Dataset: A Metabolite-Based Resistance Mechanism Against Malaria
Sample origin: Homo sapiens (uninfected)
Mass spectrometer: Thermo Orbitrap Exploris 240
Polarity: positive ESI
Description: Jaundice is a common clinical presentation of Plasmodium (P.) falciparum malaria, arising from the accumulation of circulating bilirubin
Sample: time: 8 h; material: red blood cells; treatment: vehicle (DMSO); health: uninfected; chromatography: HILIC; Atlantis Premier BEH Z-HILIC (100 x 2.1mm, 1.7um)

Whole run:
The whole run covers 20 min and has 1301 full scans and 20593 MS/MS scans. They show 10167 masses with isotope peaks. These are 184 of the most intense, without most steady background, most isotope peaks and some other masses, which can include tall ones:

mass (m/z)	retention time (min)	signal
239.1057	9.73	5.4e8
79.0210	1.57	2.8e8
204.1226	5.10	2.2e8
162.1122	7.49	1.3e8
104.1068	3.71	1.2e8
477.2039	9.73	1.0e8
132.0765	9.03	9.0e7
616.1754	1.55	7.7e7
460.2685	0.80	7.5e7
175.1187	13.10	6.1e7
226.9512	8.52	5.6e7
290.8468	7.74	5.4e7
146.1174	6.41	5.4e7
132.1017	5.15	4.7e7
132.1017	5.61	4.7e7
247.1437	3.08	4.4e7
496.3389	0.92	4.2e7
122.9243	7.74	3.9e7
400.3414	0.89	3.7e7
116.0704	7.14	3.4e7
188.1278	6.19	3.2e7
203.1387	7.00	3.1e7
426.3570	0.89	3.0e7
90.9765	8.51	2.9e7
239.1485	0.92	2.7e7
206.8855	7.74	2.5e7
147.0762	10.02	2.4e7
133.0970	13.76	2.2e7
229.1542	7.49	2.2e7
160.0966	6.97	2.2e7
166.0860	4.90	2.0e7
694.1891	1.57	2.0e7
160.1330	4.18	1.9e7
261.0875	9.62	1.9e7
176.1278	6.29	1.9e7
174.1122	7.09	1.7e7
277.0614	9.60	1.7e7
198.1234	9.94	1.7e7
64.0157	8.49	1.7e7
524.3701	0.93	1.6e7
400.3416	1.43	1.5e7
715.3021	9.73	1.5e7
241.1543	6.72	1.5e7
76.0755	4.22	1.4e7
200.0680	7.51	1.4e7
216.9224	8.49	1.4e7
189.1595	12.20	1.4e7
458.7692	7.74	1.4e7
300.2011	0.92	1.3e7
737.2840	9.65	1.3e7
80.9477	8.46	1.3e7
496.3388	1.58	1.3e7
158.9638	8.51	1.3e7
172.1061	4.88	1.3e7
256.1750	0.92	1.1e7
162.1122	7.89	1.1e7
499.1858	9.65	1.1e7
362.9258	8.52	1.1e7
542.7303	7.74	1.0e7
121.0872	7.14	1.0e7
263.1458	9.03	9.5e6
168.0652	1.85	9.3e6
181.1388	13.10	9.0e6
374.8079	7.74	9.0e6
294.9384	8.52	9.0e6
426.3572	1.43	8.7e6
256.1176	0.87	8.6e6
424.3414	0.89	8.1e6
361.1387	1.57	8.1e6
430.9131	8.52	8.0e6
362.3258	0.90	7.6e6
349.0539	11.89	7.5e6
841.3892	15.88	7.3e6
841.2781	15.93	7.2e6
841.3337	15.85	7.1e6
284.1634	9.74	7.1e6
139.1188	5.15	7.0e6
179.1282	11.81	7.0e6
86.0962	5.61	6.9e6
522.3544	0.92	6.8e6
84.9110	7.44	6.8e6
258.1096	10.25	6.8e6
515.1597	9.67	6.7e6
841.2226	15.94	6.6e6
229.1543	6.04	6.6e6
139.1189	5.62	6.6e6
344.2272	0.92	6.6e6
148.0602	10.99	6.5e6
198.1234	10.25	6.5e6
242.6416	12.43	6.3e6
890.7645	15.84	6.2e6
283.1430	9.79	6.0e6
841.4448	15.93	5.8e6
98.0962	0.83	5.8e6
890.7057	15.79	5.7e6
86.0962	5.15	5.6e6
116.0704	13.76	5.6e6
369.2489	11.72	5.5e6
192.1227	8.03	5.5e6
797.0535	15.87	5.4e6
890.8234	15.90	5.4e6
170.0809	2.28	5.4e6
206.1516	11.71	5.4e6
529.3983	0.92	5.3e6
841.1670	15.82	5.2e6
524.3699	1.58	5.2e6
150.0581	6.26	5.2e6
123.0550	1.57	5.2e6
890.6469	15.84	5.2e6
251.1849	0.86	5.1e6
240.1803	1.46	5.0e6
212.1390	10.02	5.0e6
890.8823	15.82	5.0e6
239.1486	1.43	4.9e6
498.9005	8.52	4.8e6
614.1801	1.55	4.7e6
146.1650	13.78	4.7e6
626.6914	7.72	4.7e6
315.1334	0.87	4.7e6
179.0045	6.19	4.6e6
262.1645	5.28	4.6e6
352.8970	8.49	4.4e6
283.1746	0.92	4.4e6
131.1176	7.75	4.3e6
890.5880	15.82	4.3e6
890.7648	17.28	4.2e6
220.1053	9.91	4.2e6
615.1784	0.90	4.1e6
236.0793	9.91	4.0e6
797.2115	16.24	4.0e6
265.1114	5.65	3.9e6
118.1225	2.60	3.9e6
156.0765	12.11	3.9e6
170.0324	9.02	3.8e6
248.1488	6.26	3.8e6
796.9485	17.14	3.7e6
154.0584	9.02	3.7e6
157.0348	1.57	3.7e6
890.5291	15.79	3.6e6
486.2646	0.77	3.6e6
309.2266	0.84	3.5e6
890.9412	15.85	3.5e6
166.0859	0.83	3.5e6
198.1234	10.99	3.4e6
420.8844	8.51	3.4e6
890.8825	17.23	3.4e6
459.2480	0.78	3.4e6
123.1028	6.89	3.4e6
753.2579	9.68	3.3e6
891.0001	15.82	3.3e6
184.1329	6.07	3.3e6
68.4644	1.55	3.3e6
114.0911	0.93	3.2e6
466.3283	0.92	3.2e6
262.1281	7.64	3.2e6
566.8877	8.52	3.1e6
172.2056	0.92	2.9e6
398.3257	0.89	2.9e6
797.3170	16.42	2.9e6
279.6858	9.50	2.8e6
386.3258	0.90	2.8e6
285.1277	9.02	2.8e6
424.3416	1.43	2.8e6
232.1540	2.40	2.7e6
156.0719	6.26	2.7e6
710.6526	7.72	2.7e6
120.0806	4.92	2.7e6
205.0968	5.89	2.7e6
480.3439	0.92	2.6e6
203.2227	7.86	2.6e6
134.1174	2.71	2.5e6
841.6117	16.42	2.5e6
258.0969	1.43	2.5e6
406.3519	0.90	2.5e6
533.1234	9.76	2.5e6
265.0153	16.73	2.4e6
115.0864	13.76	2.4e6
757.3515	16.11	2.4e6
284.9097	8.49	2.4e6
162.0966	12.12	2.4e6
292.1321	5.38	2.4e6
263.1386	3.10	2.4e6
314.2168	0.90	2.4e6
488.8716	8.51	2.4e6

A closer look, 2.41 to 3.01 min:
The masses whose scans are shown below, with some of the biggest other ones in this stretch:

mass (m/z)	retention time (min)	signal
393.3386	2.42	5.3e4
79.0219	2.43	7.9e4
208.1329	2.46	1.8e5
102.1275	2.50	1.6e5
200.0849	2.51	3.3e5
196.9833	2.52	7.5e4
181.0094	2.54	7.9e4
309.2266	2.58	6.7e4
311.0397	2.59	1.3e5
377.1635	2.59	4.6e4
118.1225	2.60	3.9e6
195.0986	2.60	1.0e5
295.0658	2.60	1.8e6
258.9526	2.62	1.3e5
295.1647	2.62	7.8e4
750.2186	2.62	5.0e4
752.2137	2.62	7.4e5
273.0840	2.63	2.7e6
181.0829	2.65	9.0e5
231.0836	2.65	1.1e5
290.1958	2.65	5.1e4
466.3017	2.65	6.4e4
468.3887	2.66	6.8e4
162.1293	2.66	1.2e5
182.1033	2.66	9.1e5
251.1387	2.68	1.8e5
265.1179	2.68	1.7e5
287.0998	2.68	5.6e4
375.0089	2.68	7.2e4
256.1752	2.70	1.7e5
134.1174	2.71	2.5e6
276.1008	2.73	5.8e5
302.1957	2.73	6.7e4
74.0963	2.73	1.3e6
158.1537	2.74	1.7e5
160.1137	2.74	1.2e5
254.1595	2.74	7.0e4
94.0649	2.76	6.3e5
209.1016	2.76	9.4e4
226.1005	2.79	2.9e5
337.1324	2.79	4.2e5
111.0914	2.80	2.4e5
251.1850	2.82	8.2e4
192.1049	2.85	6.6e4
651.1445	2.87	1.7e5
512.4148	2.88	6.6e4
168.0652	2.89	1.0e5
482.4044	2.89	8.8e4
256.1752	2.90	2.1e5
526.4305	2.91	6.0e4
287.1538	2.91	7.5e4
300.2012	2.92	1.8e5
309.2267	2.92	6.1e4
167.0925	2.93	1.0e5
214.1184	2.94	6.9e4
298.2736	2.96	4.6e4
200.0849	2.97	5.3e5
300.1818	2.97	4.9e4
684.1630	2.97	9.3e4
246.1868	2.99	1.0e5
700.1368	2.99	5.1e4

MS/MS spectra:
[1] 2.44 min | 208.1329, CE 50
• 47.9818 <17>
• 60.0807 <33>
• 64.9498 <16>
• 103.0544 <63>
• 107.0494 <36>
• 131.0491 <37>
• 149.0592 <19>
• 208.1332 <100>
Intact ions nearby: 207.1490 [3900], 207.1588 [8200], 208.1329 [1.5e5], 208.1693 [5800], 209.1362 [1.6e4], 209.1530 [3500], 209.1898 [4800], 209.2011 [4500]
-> Ion formula C12H18NO2+; adduct and structure open. (p = 1.00).
Fragment ions: 60.0807 C3H10N+; 103.0544 C8H7+; 107.0494 C7H7O+; 131.0491 C9H7O+; 149.0592 C9H9O2+ (loss of C3H9N); 208.1332 precursor

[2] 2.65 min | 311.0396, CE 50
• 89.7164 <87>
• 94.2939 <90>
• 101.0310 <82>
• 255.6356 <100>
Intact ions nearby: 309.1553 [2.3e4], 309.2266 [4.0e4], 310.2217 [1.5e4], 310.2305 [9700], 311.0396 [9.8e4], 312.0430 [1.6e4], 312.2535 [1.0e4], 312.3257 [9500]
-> Ion formula probably C10H8KN8O2+. Another ion of the same compound would help confirm this. Much of the strong signal is not assigned to this ion.

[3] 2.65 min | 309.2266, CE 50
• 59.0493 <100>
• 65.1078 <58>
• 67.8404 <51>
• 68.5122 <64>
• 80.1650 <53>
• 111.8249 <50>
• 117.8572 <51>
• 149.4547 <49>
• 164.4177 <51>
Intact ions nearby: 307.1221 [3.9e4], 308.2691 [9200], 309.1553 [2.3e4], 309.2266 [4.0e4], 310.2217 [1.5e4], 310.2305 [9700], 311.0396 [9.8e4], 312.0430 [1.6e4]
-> Ion formula C15H33O6+; adduct and structure open. This scan alone may not settle the call. Much of the strong signal is not assigned to this ion.

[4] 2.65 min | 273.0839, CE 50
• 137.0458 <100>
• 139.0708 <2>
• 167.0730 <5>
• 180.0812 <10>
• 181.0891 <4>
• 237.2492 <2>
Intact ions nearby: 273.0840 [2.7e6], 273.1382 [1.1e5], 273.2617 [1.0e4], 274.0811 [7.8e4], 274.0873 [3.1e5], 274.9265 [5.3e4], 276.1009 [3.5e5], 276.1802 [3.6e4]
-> Appears at about the same time as scan 2, and the two masses fit one molecule, C10H8N8O2, as [M+K]+ there and [M+H]+ here. So this ion is probably C10H9N8O2+.
Fragment ions: 137.0458 C5H5N4O+

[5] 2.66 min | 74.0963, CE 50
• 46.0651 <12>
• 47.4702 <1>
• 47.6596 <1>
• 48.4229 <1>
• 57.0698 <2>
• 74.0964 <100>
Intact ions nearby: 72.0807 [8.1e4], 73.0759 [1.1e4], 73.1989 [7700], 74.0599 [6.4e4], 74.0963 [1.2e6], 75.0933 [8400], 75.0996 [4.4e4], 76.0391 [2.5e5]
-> Ion formula C4H12N+; adduct and structure open. (p = 1.00). Likely class: Organonitrogen compounds. May be an in-source fragment.
Fragment ions: 46.0651 C2H8N+ (loss of C2H4); 57.0698 C4H9+ (loss of NH3); 74.0964 precursor

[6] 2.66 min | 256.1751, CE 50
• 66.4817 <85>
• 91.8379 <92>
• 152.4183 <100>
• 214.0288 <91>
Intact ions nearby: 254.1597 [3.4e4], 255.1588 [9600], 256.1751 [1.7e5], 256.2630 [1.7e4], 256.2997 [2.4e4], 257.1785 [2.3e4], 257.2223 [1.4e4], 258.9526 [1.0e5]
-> Ion formula probably C10H26NO6+. Another ion of the same compound would help confirm this. Much of the strong signal is not assigned to this ion.

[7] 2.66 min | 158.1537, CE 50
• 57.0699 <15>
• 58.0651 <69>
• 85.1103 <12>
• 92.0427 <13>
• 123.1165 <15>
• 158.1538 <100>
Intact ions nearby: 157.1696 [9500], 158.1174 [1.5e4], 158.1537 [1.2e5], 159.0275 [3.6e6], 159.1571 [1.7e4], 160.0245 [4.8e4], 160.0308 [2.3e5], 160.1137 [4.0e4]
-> [M+H]+ of C9H19NO; best candidate, uncertain: 2,2,6,6-Tetramethyl-4-piperidinol, CC1(C)CC(O)CC(C)(C)N1. (p = 0.56). Likely class: Piperidines.
Possible structures for C9H19NO [M+H]+ (probability): 0.56 2,2,6,6-Tetramethyl-4-piperidinol, CC1(C)CC(O)CC(C)(C)N1; 0.03 2,2,6,6-tetramethylpiperidin-3-ol, CC1(C)CCC(O)C(C)(C)N1 (in silico); 0.03 1,2,2,6-tetramethylpiperidin-4-ol, CC1CC(O)CC(C)(C)N1C (in silico); 0.38 none of these
Fragment ions: 57.0699 C4H9+; 58.0651 C3H8N+; 123.1165 C9H15+ (loss of H2O + NH3); 158.1538 precursor

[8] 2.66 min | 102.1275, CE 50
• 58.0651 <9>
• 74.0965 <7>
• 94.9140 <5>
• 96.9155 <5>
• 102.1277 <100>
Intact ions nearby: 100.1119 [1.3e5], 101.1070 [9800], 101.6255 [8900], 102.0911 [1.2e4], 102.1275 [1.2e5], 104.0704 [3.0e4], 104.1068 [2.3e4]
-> Likely formula C6H15N ([M+H]+, ion C6H16N+). (p = 0.85). Likely class: Organonitrogen compounds.
Possible structures for C6H15N [M+H]+ (probability): 0.41 Triethylamine, CCN(CC)CC; 0.29 hexylamine, CCCCCCN; 0.06 1,3-Dimethylbutylamine, CC(C)CC(C)N; 0.24 none of these
Fragment ions: 58.0651 C3H8N+ (loss of C3H8); 74.0965 C4H12N+ (loss of C2H4); 102.1277 precursor

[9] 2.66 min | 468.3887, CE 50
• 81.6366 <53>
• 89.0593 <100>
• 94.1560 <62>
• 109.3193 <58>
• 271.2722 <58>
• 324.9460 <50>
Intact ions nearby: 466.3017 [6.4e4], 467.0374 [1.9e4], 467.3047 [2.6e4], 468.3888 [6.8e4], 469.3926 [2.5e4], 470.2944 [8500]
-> Ion formula probably C24H54NO7+. Much of the strong signal is not assigned to this ion.

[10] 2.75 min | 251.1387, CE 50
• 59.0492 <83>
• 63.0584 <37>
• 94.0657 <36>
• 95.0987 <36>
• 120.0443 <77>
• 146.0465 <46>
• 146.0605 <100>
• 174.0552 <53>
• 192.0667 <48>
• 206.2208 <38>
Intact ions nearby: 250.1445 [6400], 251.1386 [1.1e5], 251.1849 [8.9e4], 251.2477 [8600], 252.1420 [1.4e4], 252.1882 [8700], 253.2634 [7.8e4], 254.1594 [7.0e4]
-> Ion formula C13H19N2O3+; adduct and structure open. (p = 0.99).
Fragment ions: 59.0492 C3H7O+; 94.0657 C6H8N+; 120.0443 C7H6NO+; 146.0465 C8H6N2O+•; 146.0605 C9H8NO+; 174.0552 C10H8NO2+

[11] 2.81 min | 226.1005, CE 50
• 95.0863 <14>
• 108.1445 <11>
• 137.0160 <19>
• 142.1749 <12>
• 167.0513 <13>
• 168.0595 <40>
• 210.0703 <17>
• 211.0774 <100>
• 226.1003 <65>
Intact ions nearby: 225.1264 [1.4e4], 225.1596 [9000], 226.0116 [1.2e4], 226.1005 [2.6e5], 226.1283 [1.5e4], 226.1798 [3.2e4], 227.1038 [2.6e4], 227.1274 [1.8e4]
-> Likely formula C10H15N3OS ([M+H]+, ion C10H16N3OS+). (p = 0.94).
Fragment ions: 95.0863 C7H11+; 137.0160 C6H5N2S+ (loss of C4H11NO); 167.0513 C7H9N3S+•; 168.0595 C7H10N3S+ (loss of C3H6O); 210.0703 C9H12N3OS+ (loss of CH4); 211.0774 C9H13N3OS+•; 226.1003 precursor

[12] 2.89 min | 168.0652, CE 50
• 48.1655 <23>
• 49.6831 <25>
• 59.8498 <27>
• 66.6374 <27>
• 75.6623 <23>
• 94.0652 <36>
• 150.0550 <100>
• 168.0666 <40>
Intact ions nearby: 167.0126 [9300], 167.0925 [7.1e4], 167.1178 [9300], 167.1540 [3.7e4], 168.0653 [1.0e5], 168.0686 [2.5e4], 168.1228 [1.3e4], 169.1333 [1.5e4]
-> Likely formula C8H9NO3 ([M+H]+, ion C8H10NO3+). (p = 0.77).
Possible structures for C8H9NO3 [M+H]+ (probability): 0.06 Pyridoxal, Cc1ncc(CO)c(C=O)c1O; 0.06 8-hydroxy-3-oxo-6,7-dihydro-5H-pyrrolizine-2-carbaldehyde, O=CC1=CC2(O)CCCN2C1=O; 0.88 none of these
Fragment ions: 94.0652 C6H8N+ (loss of C2H2O3); 150.0550 C8H8NO2+ (loss of H2O); 168.0666 precursor

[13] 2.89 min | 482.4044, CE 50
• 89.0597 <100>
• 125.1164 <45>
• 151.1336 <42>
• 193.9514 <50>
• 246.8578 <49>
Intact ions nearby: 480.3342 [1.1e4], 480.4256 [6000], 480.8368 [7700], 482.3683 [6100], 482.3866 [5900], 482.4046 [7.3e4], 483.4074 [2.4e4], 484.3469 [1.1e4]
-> Ion formula probably C25H56NO7+. This scan alone may not settle the call. Much of the strong signal is not assigned to this ion.

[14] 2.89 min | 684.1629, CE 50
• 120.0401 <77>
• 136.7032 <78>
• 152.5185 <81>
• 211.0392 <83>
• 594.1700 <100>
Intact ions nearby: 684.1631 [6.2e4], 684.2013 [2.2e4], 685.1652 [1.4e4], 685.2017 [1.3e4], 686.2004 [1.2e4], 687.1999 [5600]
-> Likely siloxane background ion. This scan alone may not settle the call. (p = 0.93)

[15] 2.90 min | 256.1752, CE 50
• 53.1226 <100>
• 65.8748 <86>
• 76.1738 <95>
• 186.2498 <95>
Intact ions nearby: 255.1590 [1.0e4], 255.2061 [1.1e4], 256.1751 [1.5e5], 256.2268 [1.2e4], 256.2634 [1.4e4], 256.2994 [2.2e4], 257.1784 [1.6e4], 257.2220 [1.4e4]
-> Ion formula C10H26NO6+; adduct and structure open. Another ion of the same compound would help confirm this. Much of the strong signal is not assigned to this ion.

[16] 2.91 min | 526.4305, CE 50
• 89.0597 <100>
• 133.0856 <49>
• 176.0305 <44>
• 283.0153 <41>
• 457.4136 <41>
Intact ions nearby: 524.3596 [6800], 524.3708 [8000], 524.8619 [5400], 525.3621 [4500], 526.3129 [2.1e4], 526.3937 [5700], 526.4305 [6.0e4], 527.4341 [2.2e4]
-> Ion formula probably C27H60NO8+. This scan alone may not settle the call. (p = 0.69)

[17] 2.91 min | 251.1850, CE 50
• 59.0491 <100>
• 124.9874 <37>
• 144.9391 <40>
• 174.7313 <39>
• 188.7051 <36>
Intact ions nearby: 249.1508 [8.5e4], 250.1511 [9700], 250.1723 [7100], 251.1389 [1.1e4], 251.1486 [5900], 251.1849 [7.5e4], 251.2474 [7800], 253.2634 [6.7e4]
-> Ion formula probably C12H27O5+.

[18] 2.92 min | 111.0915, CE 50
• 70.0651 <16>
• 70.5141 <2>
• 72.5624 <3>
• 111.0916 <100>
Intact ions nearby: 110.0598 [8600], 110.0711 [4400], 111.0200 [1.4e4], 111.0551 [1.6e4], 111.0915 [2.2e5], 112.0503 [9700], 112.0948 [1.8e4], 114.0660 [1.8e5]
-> Ion formula C6H11N2+; adduct and structure open. This scan alone may not settle the call. (p = 0.97).
Fragment ions: 70.0651 C4H8N+ (loss of C2H3N); 111.0916 precursor

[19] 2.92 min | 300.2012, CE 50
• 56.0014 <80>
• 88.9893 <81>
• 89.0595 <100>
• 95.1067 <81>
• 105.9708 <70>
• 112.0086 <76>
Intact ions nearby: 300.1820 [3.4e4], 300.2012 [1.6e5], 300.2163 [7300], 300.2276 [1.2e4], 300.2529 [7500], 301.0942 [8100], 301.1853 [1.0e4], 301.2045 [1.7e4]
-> Ion formula C12H30NO7+; adduct and structure open. This scan alone may not settle the call. Much of the strong signal is not assigned to this ion.

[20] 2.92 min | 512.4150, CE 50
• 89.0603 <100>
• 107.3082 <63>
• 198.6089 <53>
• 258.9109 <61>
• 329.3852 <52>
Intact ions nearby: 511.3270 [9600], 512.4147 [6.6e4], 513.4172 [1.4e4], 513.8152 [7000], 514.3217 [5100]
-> Ion formula probably C26H58NO8+. Much of the strong signal is not assigned to this ion.

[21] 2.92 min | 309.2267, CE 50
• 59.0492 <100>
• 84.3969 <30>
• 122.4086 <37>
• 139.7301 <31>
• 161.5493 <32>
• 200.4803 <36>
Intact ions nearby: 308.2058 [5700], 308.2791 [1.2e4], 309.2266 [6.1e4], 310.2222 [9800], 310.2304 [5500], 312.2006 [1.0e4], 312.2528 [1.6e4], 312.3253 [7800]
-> Ion formula C15H33O6+; adduct and structure open. This scan alone may not settle the call. Much of the strong signal is not assigned to this ion.

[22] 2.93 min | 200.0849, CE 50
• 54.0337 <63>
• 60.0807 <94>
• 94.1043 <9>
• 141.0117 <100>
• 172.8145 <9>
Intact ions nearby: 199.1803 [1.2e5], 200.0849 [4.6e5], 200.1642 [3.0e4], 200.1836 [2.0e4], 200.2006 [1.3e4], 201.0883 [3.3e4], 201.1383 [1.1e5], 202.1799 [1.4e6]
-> Ion formula probably C8H14N3OS+. (p = 0.89).
Fragment ions: 54.0337 C3H4N+; 60.0807 C3H10N+; 141.0117 C5H5N2OS+ (loss of C3H9N)

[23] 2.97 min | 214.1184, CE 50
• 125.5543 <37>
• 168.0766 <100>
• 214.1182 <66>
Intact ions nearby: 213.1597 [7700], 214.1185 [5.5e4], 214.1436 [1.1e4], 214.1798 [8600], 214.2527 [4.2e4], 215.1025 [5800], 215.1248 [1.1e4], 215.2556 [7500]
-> Likely formula C9H15N3O3 ([M+H]+, ion C9H16N3O3+). This scan alone may not settle the call. (p = 0.71) The spectrum may be mixed.
Fragment ions: 168.0766 C7H10N3O2+ (loss of C2H6O); 214.1182 precursor

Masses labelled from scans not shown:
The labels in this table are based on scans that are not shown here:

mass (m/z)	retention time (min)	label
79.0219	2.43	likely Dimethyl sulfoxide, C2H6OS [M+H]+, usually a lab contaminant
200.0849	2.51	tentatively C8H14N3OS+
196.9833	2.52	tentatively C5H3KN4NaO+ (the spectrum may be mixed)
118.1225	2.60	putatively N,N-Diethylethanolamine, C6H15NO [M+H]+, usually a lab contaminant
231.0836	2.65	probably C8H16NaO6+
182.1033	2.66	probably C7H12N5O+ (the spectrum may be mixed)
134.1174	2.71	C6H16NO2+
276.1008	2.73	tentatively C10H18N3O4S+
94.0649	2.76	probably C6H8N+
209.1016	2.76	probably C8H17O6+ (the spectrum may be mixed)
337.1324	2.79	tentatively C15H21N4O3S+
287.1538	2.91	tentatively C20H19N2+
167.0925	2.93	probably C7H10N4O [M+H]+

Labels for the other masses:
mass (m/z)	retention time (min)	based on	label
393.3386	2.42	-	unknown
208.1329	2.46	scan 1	C12H18NO2+
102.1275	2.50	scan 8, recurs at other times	probably C6H15N [M+H]+ (perhaps background, or a peak's tail)
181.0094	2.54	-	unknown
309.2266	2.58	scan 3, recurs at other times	probably C15H33O6+ (the spectrum may be mixed) (perhaps background, or a peak's tail)
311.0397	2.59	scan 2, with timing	probably [M+K]+ of the molecule that gives 273.0840 (tentatively C10H8N8O2)
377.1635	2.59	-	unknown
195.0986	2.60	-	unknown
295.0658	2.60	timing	probably [M+Na]+ of the molecule that gives 273.0840 (tentatively C10H8N8O2)
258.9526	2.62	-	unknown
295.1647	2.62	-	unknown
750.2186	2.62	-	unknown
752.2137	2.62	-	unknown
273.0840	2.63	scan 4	tentatively C10H9N8O2+, which with 295.0658 and 311.0397 fits [M+H]+ of C10H8N8O2
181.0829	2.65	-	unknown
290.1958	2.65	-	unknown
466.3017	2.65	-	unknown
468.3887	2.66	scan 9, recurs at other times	tentatively C24H54NO7+ (the spectrum may be mixed) (perhaps background, or a peak's tail)
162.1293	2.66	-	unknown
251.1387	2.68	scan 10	C13H19N2O3+
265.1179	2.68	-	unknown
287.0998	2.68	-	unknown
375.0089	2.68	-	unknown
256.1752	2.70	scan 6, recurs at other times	tentatively C10H26NO6+ (the spectrum may be mixed) (perhaps background, or a peak's tail)
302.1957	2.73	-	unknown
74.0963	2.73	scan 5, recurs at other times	C4H12N+ (perhaps background, or a peak's tail)
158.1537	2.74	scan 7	tentatively 2,2,6,6-Tetramethyl-4-piperidinol, C9H19NO [M+H]+, usually a lab contaminant
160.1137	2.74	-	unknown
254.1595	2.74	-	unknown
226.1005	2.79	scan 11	probably C10H15N3OS [M+H]+
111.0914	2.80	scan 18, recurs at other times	probably C6H11N2+ (perhaps background, or a peak's tail)
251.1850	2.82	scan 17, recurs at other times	tentatively C12H27O5+ (perhaps background, or a peak's tail)
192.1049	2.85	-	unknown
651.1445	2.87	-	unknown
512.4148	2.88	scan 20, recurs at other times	tentatively C26H58NO8+ (the spectrum may be mixed) (perhaps background, or a peak's tail)
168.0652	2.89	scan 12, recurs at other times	probably C8H9NO3 [M+H]+ (perhaps background, or a peak's tail)
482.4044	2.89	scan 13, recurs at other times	tentatively C25H56NO7+ (the spectrum may be mixed) (perhaps background, or a peak's tail)
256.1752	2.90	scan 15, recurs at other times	probably C10H26NO6+ (the spectrum may be mixed) (perhaps background, or a peak's tail)
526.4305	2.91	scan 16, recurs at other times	tentatively C27H60NO8+ (perhaps background, or a peak's tail)
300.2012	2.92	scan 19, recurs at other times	probably C12H30NO7+ (the spectrum may be mixed) (perhaps background, or a peak's tail)
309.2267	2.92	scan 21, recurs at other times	probably C15H33O6+ (the spectrum may be mixed) (perhaps background, or a peak's tail)
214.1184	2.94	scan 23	probably C9H15N3O3 [M+H]+ (the spectrum may be mixed)
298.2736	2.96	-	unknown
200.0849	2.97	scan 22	tentatively C8H14N3OS+
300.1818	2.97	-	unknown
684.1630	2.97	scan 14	probably a siloxane background ion
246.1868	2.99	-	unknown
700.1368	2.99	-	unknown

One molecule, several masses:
- At 2.63 min, 3 masses probably come from one molecule, C10H8N8O2: 273.0840 [M+H]+, 295.0658 [M+Na]+ and 311.0397 [M+K]+.